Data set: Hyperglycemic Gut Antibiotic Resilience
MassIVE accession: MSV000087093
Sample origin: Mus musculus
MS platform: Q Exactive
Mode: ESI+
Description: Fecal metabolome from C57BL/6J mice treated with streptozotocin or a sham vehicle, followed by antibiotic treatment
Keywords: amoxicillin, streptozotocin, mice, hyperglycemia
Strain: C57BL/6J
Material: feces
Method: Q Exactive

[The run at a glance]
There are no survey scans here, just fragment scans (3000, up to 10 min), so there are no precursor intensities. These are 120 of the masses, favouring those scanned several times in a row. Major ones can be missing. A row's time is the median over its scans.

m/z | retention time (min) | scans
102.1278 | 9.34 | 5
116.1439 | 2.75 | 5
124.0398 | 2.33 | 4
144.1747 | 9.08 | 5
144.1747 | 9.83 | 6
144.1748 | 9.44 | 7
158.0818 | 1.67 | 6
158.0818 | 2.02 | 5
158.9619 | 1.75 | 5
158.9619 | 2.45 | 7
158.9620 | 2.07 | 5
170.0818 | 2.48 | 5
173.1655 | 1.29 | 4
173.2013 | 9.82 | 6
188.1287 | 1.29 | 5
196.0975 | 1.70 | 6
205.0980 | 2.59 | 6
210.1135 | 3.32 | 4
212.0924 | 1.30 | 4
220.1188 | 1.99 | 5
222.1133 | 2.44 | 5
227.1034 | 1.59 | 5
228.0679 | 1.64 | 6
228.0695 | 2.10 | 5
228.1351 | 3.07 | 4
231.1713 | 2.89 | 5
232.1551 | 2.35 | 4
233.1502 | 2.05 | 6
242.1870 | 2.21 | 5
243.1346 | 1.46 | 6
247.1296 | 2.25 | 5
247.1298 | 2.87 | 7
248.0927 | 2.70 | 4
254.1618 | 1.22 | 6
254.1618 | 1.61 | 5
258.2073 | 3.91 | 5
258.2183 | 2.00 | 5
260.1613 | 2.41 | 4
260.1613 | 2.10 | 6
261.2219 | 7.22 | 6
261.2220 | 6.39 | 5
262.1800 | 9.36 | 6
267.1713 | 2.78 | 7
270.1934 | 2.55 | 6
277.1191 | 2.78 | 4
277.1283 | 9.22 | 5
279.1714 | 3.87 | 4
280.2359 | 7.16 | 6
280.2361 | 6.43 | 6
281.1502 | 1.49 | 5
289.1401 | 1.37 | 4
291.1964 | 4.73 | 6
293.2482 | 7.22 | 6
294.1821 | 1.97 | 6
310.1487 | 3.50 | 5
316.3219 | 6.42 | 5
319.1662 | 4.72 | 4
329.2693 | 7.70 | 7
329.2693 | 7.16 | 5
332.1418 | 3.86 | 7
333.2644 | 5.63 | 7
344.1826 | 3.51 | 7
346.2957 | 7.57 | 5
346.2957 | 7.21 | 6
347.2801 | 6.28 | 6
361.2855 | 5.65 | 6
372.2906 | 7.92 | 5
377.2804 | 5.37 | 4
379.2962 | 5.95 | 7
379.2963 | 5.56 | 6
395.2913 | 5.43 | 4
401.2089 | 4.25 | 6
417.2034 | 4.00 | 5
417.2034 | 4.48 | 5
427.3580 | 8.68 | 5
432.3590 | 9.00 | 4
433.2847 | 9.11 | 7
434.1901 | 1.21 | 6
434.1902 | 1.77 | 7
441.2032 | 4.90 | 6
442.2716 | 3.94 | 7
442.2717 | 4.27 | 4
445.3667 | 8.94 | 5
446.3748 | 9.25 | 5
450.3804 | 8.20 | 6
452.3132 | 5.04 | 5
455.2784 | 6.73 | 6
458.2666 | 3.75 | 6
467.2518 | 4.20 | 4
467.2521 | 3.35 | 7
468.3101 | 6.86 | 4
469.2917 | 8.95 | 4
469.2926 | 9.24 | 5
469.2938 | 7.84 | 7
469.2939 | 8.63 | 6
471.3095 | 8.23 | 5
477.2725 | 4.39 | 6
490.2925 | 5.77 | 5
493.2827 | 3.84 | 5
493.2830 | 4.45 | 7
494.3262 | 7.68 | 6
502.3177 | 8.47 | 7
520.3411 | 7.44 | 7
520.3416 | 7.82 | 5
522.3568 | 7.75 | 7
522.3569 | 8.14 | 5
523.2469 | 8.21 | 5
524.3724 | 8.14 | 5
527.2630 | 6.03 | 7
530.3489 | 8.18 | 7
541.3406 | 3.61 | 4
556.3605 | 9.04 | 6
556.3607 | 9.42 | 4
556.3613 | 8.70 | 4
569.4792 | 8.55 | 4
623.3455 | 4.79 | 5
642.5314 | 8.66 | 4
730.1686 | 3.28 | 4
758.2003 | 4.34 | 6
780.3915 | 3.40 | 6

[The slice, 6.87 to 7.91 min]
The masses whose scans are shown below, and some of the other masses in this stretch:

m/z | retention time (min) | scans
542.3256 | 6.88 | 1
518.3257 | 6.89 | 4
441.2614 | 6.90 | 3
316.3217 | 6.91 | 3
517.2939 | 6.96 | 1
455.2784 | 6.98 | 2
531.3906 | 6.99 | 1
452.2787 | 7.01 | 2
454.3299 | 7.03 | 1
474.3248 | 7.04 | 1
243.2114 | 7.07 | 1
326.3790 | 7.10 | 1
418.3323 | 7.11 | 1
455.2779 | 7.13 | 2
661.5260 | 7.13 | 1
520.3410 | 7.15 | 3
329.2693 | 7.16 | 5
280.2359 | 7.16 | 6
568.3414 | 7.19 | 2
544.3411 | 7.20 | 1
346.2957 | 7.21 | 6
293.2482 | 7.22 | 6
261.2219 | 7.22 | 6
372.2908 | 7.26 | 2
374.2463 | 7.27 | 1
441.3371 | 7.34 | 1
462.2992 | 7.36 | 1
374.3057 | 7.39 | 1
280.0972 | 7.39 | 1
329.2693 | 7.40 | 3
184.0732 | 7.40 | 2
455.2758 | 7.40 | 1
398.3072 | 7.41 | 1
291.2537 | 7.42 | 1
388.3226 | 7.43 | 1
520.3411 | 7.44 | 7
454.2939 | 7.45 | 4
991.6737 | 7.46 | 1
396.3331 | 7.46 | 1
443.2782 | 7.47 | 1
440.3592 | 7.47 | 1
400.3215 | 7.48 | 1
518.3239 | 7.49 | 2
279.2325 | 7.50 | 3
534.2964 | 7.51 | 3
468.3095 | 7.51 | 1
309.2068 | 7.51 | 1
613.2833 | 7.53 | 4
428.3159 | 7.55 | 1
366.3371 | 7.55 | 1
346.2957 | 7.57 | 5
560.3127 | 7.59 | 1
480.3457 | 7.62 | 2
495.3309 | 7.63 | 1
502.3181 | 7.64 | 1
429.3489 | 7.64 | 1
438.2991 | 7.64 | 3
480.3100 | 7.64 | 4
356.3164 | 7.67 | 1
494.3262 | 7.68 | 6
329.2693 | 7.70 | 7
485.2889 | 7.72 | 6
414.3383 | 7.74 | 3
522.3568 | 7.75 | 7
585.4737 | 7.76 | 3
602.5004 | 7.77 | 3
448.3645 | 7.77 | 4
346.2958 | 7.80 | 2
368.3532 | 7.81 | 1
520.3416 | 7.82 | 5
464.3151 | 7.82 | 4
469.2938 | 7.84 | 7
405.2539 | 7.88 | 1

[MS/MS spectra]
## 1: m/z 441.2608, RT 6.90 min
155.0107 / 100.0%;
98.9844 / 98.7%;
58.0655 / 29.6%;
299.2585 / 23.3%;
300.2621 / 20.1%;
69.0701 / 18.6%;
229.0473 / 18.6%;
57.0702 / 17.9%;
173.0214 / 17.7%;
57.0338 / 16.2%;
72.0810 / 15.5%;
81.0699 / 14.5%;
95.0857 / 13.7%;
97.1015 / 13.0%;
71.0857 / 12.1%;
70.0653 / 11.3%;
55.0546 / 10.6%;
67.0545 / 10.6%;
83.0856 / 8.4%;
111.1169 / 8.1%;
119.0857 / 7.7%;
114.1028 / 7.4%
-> By mass alone: 72.0810 C4H10N+, 69.0701 C5H9+, 58.0655 C3H8N+, 57.0702 C4H9+, 57.0338 C3H5O+. No formula scored well. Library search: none.

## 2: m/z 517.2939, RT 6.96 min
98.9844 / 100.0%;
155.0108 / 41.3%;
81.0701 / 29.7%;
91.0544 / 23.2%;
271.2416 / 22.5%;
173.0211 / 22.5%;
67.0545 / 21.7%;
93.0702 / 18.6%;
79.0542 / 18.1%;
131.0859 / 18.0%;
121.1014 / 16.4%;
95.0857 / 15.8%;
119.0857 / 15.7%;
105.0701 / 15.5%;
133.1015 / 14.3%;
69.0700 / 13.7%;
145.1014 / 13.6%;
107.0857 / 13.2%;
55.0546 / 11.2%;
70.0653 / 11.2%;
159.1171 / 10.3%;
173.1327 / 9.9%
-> By mass alone: 93.0702 C7H9+, 91.0544 C7H7+, 81.0701 C6H9+, 79.0542 C6H7+, 67.0545 C5H7+. No formula scored well. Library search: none.

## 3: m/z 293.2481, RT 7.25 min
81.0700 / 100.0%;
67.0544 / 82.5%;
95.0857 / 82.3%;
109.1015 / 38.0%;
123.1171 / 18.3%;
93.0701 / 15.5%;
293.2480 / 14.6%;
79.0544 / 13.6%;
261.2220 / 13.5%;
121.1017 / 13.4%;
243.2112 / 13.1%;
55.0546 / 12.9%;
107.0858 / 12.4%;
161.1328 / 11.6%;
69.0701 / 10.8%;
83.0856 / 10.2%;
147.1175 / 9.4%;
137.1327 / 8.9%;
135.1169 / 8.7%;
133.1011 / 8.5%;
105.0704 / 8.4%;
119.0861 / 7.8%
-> Precursor loses CH4O to 261.2220. Fragments: 95.0857 C7H11+, 81.0700 C6H9+, 67.0544 C5H7+. A weak lead: FA 18:3 methyl ester, C19H32O2, [M+H]+. Confidence 0.59.

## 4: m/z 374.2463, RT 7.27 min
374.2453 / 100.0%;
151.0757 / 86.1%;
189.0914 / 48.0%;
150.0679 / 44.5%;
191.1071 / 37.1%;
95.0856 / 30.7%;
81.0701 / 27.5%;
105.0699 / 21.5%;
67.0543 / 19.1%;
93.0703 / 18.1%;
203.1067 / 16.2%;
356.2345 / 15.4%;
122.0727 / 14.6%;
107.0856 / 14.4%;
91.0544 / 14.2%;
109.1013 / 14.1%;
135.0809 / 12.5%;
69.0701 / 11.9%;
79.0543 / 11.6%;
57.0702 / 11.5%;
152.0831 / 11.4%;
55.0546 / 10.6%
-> Precursor loses H2O to 356.2345. Ranked ion formulas (unconfirmed): C19H37NO4P+, score 0.58. If right, neutral C19H36NO4P, [M+H]+. If C19H37NO4P+: fragment formulas: 95.0856 C7H11+, 81.0701 C6H9+. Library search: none.

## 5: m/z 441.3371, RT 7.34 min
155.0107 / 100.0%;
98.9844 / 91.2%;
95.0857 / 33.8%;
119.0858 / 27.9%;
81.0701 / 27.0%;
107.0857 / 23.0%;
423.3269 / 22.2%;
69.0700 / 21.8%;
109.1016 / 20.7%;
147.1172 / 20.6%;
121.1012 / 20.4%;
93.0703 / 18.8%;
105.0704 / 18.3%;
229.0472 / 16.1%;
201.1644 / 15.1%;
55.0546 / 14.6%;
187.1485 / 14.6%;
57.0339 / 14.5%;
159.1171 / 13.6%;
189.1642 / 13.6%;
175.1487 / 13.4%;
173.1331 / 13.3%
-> Precursor loses H2O to 423.3269. Assigned ions: 423.3269 C29H43O2+, 119.0858 C9H11+, 107.0857 C8H11+, 95.0857 C7H11+, 81.0701 C6H9+, 69.0700 C5H9+. Tentative composition C29H45O3+. Confidence 0.80.

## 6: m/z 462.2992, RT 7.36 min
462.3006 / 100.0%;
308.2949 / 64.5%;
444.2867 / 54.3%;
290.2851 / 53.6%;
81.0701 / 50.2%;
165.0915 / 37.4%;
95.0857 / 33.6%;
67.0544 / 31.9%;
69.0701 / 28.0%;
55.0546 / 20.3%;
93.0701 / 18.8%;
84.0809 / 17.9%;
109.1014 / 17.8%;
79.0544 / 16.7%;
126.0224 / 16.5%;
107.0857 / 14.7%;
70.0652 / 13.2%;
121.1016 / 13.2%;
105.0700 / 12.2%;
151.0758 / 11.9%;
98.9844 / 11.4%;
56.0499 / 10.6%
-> Fragments: 444.2867 C23H43NO5P+, 308.2949 C20H38NO+. Probably LPE O-18:3, C23H44NO6P, as [M+H]+. Confidence 0.81.

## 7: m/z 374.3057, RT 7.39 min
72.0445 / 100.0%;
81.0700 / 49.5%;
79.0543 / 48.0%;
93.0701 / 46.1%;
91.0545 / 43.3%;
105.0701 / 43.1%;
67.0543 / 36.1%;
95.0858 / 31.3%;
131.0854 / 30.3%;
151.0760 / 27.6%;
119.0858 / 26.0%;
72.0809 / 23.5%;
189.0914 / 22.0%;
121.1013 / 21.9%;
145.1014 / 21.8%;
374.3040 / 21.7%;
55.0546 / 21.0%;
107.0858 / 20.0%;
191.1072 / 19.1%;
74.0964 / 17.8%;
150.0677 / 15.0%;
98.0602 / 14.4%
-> Assigned ions: 81.0700 C6H9+, 72.0445 C3H6NO+. Tentative composition C24H40NO2+. Confidence 0.74.

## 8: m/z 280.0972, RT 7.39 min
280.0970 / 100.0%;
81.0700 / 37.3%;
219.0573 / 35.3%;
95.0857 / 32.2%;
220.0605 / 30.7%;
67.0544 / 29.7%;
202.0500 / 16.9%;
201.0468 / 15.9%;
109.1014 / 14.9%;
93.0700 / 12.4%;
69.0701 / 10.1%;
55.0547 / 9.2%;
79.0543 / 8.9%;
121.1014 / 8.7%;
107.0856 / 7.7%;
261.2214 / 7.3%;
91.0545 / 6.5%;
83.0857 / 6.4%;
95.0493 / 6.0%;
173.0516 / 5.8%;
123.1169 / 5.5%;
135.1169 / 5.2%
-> Precursor loses C6H6 to 202.0500. By mass alone: 95.0857 C7H11+, 93.0700 C7H9+, 81.0700 C6H9+, 69.0701 C5H9+, 67.0544 C5H7+. No formula scored well. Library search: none.

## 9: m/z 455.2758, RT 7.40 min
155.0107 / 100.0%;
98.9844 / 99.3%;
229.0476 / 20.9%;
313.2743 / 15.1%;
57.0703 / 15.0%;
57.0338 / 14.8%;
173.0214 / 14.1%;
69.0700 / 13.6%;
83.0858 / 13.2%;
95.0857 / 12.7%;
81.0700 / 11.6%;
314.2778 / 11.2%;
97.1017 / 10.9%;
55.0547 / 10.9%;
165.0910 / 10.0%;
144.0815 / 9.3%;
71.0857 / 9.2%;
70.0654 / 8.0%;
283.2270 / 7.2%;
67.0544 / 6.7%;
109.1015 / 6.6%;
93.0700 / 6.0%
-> Fragments: 313.2743 C19H37O3+, 229.0476 C6H14O7P+, 155.0107 C3H8O5P+, 98.9844 H4O4P+, 57.0703 C4H9+, 57.0338 C3H5O+. A weak lead: LPG O-15:1, C21H43O8P, [M+H]+. Confidence 0.67.

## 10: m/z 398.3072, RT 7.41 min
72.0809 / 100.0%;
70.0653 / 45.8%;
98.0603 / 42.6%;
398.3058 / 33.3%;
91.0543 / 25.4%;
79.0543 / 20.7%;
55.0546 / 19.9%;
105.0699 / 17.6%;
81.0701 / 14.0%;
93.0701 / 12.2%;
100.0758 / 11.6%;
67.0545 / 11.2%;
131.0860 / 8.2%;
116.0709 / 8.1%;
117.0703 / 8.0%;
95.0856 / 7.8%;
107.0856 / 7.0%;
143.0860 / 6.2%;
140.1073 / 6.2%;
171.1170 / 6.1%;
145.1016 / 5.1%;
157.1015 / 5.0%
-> Ranked ion formulas (unconfirmed): C26H40NO2+, score 0.82. If C26H40NO2+: assigned ions: 98.0603 C5H8NO+, 91.0543 C7H7+, 79.0543 C6H7+, 72.0809 C4H10N+, 70.0653 C4H8N+, 55.0546 C4H7+. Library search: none.

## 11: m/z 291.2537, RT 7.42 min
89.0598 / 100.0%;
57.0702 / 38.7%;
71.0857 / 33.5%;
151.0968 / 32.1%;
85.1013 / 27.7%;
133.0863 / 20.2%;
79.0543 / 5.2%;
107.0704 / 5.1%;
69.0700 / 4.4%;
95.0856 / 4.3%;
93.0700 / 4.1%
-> Assigned ions: 151.0968 C6H15O4+, 71.0857 C5H11+, 57.0702 C4H9+. [M+H]+ of C16H34O4; a weak lead is 2-[2-(2-decoxyethoxy)ethoxy]ethanol, CCCCCCCCCCOCCOCCOCCO or something close to it. Confidence 0.53. Class: Organooxygen compounds.

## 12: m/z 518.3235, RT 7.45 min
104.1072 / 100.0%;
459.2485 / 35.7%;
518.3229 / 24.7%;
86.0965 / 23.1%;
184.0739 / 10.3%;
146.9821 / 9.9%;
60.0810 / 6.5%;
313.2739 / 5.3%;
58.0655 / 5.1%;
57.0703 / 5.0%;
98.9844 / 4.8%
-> Assigned product ions: 459.2485 C21H41NaO7P+, 313.2739 C19H37O3+, 146.9821 C2H5NaO4P+, 104.1072 C5H14NO+, 86.0965 C5H12N+, 60.0810 C3H10N+. [M+Na]+ of LPC 16:0, C24H50NO7P; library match, given at the level the spectrum supports. Compound class: lysophosphatidylcholine.

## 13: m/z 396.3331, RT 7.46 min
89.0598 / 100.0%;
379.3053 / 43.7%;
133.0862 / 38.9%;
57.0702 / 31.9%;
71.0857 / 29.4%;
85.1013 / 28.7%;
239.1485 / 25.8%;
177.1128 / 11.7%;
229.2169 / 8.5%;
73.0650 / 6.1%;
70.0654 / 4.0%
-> Precursor loses NH3 to 379.3053. Assigned ions: 379.3053 C20H43O6+, 133.0862 C6H13O3+, 89.0598 C4H9O2+. [M+NH4]+ of C20H42O6; a weak lead is 2-[2-[2-[2-(2-decoxyethoxy)ethoxy]ethoxy]ethoxy]ethanol, CCCCCCCCCCOCCOCCOCCOCCOCCO or something close to it. Confidence 0.52. Class: Organooxygen compounds.

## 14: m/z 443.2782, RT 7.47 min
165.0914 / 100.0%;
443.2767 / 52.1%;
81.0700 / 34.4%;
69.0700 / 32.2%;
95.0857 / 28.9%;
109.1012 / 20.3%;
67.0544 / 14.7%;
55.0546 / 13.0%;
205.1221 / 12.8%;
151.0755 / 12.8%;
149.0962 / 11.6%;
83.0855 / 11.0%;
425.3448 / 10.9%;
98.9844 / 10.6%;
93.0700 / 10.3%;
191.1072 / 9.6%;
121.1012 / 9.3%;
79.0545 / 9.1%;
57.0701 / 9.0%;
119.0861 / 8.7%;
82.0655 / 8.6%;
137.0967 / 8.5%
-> Assigned product ions: 165.0914 C10H13O2+, 109.1012 C8H13+, 95.0857 C7H11+, 81.0700 C6H9+, 69.0700 C5H9+, 67.0544 C5H7+. Tentative composition C25H40NaO5+. Confidence 0.59.

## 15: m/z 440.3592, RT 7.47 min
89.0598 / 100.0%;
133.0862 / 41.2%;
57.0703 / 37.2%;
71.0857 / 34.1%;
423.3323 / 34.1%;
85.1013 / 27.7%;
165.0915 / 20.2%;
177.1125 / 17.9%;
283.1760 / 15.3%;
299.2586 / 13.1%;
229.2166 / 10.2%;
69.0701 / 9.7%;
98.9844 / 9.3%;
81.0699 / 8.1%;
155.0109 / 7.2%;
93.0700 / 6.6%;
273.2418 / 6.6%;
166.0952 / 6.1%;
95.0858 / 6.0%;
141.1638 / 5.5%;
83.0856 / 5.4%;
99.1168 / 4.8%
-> Precursor loses NH3 to 423.3323. Assigned product ions: 423.3323 C22H47O7+, 133.0862 C6H13O3+, 89.0598 C4H9O2+, 85.1013 C6H13+, 71.0857 C5H11+, 57.0703 C4H9+. [M+NH4]+ of C22H46O7; a weak lead is CCCCCCCCCCOCCOCCOCCOCCOCCOCCO or something close to it. Confidence 0.61. Class: Organooxygen compounds.

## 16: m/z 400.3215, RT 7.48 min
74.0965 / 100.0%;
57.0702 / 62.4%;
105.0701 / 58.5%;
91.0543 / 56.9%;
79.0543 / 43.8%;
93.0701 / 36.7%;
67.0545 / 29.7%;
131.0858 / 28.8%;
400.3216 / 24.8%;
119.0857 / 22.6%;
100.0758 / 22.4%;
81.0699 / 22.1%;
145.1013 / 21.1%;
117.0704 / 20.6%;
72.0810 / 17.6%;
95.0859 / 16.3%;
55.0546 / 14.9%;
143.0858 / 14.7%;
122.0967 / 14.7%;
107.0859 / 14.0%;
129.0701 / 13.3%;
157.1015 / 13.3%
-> Assigned product ions: 74.0965 C4H12N+, 57.0702 C4H9+. Tentative composition C26H42NO2+. Confidence 0.74.

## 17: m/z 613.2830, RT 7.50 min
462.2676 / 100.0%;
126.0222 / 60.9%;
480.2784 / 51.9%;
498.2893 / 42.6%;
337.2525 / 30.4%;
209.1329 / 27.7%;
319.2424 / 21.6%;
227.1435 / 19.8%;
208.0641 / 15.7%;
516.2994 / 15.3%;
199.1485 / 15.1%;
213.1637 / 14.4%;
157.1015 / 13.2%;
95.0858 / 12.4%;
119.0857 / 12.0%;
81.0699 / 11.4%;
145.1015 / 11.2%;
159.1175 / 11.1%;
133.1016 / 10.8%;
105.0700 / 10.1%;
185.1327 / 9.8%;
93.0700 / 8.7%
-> Fragment formulas: 227.1435 C16H19O+, 126.0222 C2H8NO3S+. Composition C26H49N2O10S2+; not identified further. Confidence 0.97. Class: Steroids and steroid derivatives.

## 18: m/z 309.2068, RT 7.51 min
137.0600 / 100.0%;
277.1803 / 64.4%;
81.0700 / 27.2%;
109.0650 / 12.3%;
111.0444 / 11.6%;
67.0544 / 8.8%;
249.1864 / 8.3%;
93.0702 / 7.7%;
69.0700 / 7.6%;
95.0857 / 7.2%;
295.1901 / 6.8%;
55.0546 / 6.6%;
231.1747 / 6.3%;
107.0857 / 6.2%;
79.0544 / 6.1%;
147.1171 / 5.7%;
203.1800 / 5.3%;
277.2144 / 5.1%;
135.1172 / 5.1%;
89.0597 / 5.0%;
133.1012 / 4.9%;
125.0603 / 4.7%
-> Precursor loses CH4O to 277.1803. Likely formula C18H28O4 ([M+H]+, ion C18H29O4+). Confidence 0.77.

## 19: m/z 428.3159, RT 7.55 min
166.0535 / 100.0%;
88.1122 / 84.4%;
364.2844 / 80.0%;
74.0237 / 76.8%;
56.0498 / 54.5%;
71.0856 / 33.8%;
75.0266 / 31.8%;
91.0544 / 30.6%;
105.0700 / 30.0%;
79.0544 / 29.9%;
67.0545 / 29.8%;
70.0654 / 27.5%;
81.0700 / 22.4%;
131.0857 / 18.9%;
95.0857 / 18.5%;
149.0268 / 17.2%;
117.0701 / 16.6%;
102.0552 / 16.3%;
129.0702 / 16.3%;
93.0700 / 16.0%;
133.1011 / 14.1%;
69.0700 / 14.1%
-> By mass alone: 91.0544 C7H7+, 88.1122 C5H14N+, 74.0237 C2H4NO2+, 71.0856 C5H11+, 56.0498 C3H6N+. No formula scored well. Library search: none.

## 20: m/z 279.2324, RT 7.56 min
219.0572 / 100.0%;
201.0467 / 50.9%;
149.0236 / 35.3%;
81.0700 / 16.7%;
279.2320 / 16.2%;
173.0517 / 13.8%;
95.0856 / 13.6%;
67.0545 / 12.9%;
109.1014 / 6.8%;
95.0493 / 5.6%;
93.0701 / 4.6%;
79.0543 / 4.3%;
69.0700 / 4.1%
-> Peaks explained: 109.1014 C8H13+, 95.0856 C7H11+, 81.0700 C6H9+, 67.0545 C5H7+. Composition C18H31O2+; not identified further.

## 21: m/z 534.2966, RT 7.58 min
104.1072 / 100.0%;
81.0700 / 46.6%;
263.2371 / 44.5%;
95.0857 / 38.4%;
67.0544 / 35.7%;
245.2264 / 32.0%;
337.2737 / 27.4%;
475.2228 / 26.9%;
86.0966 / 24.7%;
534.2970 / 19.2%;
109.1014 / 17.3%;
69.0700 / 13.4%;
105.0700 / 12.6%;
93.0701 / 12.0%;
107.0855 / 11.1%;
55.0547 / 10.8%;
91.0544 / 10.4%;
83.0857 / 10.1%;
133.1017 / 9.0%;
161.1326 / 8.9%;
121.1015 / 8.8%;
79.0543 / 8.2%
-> Comes out with scan 12, and the two masses fit one molecule, C24H50NO7P, as [M+Na]+ there and [M+K]+ here. Precursor loses C3H9N to 475.2228. Probably LPC 16:0, C24H50NO7P, as [M+K]+. Confidence 0.71.

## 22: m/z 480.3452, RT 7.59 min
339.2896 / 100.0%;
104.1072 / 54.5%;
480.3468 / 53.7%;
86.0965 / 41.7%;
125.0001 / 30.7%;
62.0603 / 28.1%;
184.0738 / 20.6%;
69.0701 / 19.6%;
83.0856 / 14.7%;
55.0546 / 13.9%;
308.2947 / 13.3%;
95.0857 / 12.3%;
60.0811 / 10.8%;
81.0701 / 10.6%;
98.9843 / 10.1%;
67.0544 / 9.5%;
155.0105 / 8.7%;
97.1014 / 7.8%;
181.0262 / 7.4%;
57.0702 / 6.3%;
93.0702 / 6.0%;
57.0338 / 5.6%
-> Peaks explained: 339.2896 C21H39O3+, 104.1072 C5H14NO+. Probably LPC O-16:1, C24H50NO6P, as [M+H]+. Confidence 0.85.

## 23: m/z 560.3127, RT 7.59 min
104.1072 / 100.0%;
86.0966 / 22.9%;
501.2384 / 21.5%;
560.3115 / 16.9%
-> Precursor loses C3H9N to 501.2384. Fragment formulas: 501.2384 C23H43KO7P+, 104.1072 C5H14NO+, 86.0966 C5H12N+. Probably LPC 18:1, C26H52NO7P, as [M+K]+. Confidence 0.88.

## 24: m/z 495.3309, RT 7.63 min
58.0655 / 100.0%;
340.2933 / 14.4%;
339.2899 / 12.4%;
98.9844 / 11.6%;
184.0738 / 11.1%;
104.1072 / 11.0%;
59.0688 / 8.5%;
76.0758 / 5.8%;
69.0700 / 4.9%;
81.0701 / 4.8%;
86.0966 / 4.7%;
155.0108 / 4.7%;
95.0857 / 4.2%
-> By mass alone: 104.1072 C5H14NO+, 76.0758 C3H10NO+, 58.0655 C3H8N+. No formula scored well. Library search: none.

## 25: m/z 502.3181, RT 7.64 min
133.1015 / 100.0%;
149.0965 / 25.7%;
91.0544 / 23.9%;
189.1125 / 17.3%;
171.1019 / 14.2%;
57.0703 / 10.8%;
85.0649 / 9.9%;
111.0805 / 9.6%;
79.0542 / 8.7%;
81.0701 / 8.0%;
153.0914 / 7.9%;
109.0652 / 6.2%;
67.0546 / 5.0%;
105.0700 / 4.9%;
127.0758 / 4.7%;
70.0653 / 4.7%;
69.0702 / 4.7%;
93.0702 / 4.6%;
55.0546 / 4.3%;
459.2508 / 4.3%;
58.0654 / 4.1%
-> Peaks explained: 189.1125 C9H17O4+, 171.1019 C9H15O3+, 149.0965 C10H13O+, 133.1015 C10H13+, 91.0544 C7H7+, 57.0703 C4H9+. Likely CCCc1ccc(C2OC(C(O)CO)C3OC(c4ccc(CCC)cc4)OC(CCC)C3O2)cc1 (C29H40O6, [M+NH4]+). Confidence 0.79. Class: Benzene and substituted derivatives.
Chance of each structure for C29H40O6 [M+NH4]+: 79% CCCc1ccc(C2OC(C(O)CO)C3OC(c4ccc(CCC)cc4)OC(CCC)C3O2)cc1; 21% something else

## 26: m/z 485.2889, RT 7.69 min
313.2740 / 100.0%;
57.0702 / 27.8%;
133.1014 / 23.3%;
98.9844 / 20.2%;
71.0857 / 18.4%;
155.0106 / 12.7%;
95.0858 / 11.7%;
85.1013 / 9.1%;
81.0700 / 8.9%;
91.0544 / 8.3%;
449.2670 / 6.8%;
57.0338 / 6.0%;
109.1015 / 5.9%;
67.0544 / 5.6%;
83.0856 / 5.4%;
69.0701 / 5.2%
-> Assigned ions: 313.2740 C19H37O3+, 155.0106 C3H8O5P+, 133.1014 C10H13+, 98.9844 H4O4P+, 71.0857 C5H11+, 57.0702 C4H9+. A weak lead: LPG 16:0, C22H45O9P, [M+H]+. Confidence 0.65.

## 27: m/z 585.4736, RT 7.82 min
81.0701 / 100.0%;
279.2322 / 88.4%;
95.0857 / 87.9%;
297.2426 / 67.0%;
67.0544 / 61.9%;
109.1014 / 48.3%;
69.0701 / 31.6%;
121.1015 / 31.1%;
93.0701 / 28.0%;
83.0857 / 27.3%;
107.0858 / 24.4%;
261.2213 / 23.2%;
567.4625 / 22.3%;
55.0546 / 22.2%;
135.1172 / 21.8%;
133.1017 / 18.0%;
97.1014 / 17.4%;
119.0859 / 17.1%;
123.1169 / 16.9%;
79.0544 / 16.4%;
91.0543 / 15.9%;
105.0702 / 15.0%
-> Precursor loses H2O to 567.4625. Fragment formulas: 279.2322 C18H31O2+, 81.0701 C6H9+. Tentative composition C34H65O7+.

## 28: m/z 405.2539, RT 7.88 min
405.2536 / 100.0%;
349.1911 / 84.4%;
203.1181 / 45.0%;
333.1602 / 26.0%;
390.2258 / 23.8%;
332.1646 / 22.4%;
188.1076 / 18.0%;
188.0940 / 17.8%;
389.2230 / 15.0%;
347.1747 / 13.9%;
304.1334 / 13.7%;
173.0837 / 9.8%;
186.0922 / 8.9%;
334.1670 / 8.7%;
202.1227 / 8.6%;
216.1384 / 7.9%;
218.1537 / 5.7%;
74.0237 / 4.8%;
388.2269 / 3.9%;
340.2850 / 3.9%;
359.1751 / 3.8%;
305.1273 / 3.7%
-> Precursor loses C4H8 to 349.1911. Assigned product ions: 389.2230 C25H29N2O2+, 349.1911 C22H25N2O2+, 333.1602 C21H21N2O2+, 332.1646 C22H22NO2+, 203.1181 C12H15N2O+, 188.1076 C12H14NO+. Tentative composition C26H33N2O2+. Confidence 0.64.
Chance of each structure for C26H32N2O2 [M+H]+: 17% CCOc1ccc2c(c1)C(C)=CC(C)(C)N2c1cc(O)cc2c1NC(C)(C)C=C2C; 83% something else

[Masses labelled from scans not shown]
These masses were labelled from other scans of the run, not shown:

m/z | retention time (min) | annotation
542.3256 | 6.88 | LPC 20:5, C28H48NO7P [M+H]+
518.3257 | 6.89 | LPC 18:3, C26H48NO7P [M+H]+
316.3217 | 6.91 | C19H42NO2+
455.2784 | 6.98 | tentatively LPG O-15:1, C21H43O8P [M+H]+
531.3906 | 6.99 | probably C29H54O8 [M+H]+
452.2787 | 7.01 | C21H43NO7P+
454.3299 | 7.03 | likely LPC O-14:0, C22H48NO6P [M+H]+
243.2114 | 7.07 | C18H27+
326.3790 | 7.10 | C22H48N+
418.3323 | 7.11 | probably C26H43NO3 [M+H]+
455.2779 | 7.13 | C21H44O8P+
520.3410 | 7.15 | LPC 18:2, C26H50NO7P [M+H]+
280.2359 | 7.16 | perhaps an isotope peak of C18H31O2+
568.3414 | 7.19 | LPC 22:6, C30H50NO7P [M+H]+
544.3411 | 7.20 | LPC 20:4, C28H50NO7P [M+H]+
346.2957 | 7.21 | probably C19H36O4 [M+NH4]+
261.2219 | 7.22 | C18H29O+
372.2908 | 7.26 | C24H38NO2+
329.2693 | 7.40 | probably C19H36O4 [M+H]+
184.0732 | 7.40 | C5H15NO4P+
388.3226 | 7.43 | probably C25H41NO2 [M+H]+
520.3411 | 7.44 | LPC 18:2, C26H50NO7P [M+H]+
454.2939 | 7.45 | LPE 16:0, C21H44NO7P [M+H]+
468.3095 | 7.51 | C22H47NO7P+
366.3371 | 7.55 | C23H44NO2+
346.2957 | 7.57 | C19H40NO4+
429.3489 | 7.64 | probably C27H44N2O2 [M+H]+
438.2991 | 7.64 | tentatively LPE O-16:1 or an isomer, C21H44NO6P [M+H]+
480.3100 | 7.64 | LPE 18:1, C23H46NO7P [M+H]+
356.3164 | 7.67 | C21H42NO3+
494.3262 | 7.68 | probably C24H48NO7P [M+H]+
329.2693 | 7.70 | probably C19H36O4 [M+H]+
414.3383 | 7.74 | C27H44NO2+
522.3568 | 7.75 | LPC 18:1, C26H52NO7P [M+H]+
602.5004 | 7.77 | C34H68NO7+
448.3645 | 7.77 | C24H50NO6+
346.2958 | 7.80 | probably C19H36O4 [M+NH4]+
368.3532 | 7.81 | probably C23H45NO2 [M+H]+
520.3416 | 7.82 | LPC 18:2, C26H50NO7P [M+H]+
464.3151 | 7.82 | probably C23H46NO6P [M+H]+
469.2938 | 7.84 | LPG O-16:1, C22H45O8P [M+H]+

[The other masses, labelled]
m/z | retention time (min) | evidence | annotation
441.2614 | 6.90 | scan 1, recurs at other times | unlabelled (perhaps background, or a peak's tail)
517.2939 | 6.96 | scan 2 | unlabelled
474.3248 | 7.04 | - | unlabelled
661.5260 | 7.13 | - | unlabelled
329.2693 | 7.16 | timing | probably [M+H]+ of the molecule that gives 346.2957 (C19H36O4)
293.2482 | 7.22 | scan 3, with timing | tentatively FA 18:3 methyl ester, C19H32O2 [M+H]+, though it may just be [M+H-2H2O]+ of the molecule that gives 346.2957 (C19H36O4)
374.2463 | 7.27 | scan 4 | unlabelled
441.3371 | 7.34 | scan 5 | tentatively C29H45O3+
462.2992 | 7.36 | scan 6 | likely LPE O-18:3, C23H44NO6P [M+H]+
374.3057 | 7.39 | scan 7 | tentatively C24H40NO2+
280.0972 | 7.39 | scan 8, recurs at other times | unlabelled (perhaps background, or a peak's tail)
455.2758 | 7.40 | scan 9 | tentatively LPG O-15:1, C21H43O8P [M+H]+
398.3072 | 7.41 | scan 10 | unlabelled
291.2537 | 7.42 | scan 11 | tentatively 2-[2-(2-decoxyethoxy)ethoxy]ethanol or an isomer, C16H34O4 [M+H]+, usually a lab contaminant
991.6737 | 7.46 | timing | probably [2M+H]+ of the molecule that gives 518.3239 (putatively LPC 16:0)
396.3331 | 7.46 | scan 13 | tentatively 2-[2-[2-[2-(2-decoxyethoxy)ethoxy]ethoxy]ethoxy]ethanol or an isomer, C20H42O6 [M+NH4]+, usually a lab contaminant
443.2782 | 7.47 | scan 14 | tentatively C25H40NaO5+
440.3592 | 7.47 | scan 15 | tentatively CCCCCCCCCCOCCOCCOCCOCCOCCOCCO or an isomer, C22H46O7 [M+NH4]+, usually a lab contaminant
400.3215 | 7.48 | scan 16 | tentatively C26H42NO2+
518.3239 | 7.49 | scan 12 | putatively LPC 16:0, C24H50NO7P [M+Na]+
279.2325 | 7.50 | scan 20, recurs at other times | probably C18H31O2+ (perhaps background, or a peak's tail)
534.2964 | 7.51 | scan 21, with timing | probably [M+K]+ of the molecule that gives 518.3239 (putatively LPC 16:0)
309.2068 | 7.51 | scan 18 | probably C18H28O4 [M+H]+
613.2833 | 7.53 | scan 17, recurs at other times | C26H49N2O10S2+ (perhaps background, or a peak's tail)
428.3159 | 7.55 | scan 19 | unlabelled
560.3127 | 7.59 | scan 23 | likely LPC 18:1, C26H52NO7P [M+K]+
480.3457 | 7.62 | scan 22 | likely LPC O-16:1, C24H50NO6P [M+H]+
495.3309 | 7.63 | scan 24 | unlabelled
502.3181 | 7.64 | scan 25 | likely CCCc1ccc(C2OC(C(O)CO)C3OC(c4ccc(CCC)cc4)OC(CCC)C3O2)cc1, C29H40O6 [M+NH4]+
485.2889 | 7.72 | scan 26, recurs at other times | tentatively LPG 16:0, C22H45O9P [M+H]+ (perhaps background, or a peak's tail)
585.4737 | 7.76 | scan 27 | tentatively C34H65O7+
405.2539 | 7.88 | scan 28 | tentatively C26H33N2O2+

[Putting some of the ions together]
- At 7.21 min, 2 masses probably come from one molecule, C19H36O4: 346.2957 [M+NH4]+ and 329.2693 [M+H]+.
- At 7.49 min, 3 masses probably come from one molecule, putatively LPC 16:0 (C24H50NO7P): 518.3239 [M+Na]+, 534.2964 [M+K]+ and 991.6737 [2M+H]+.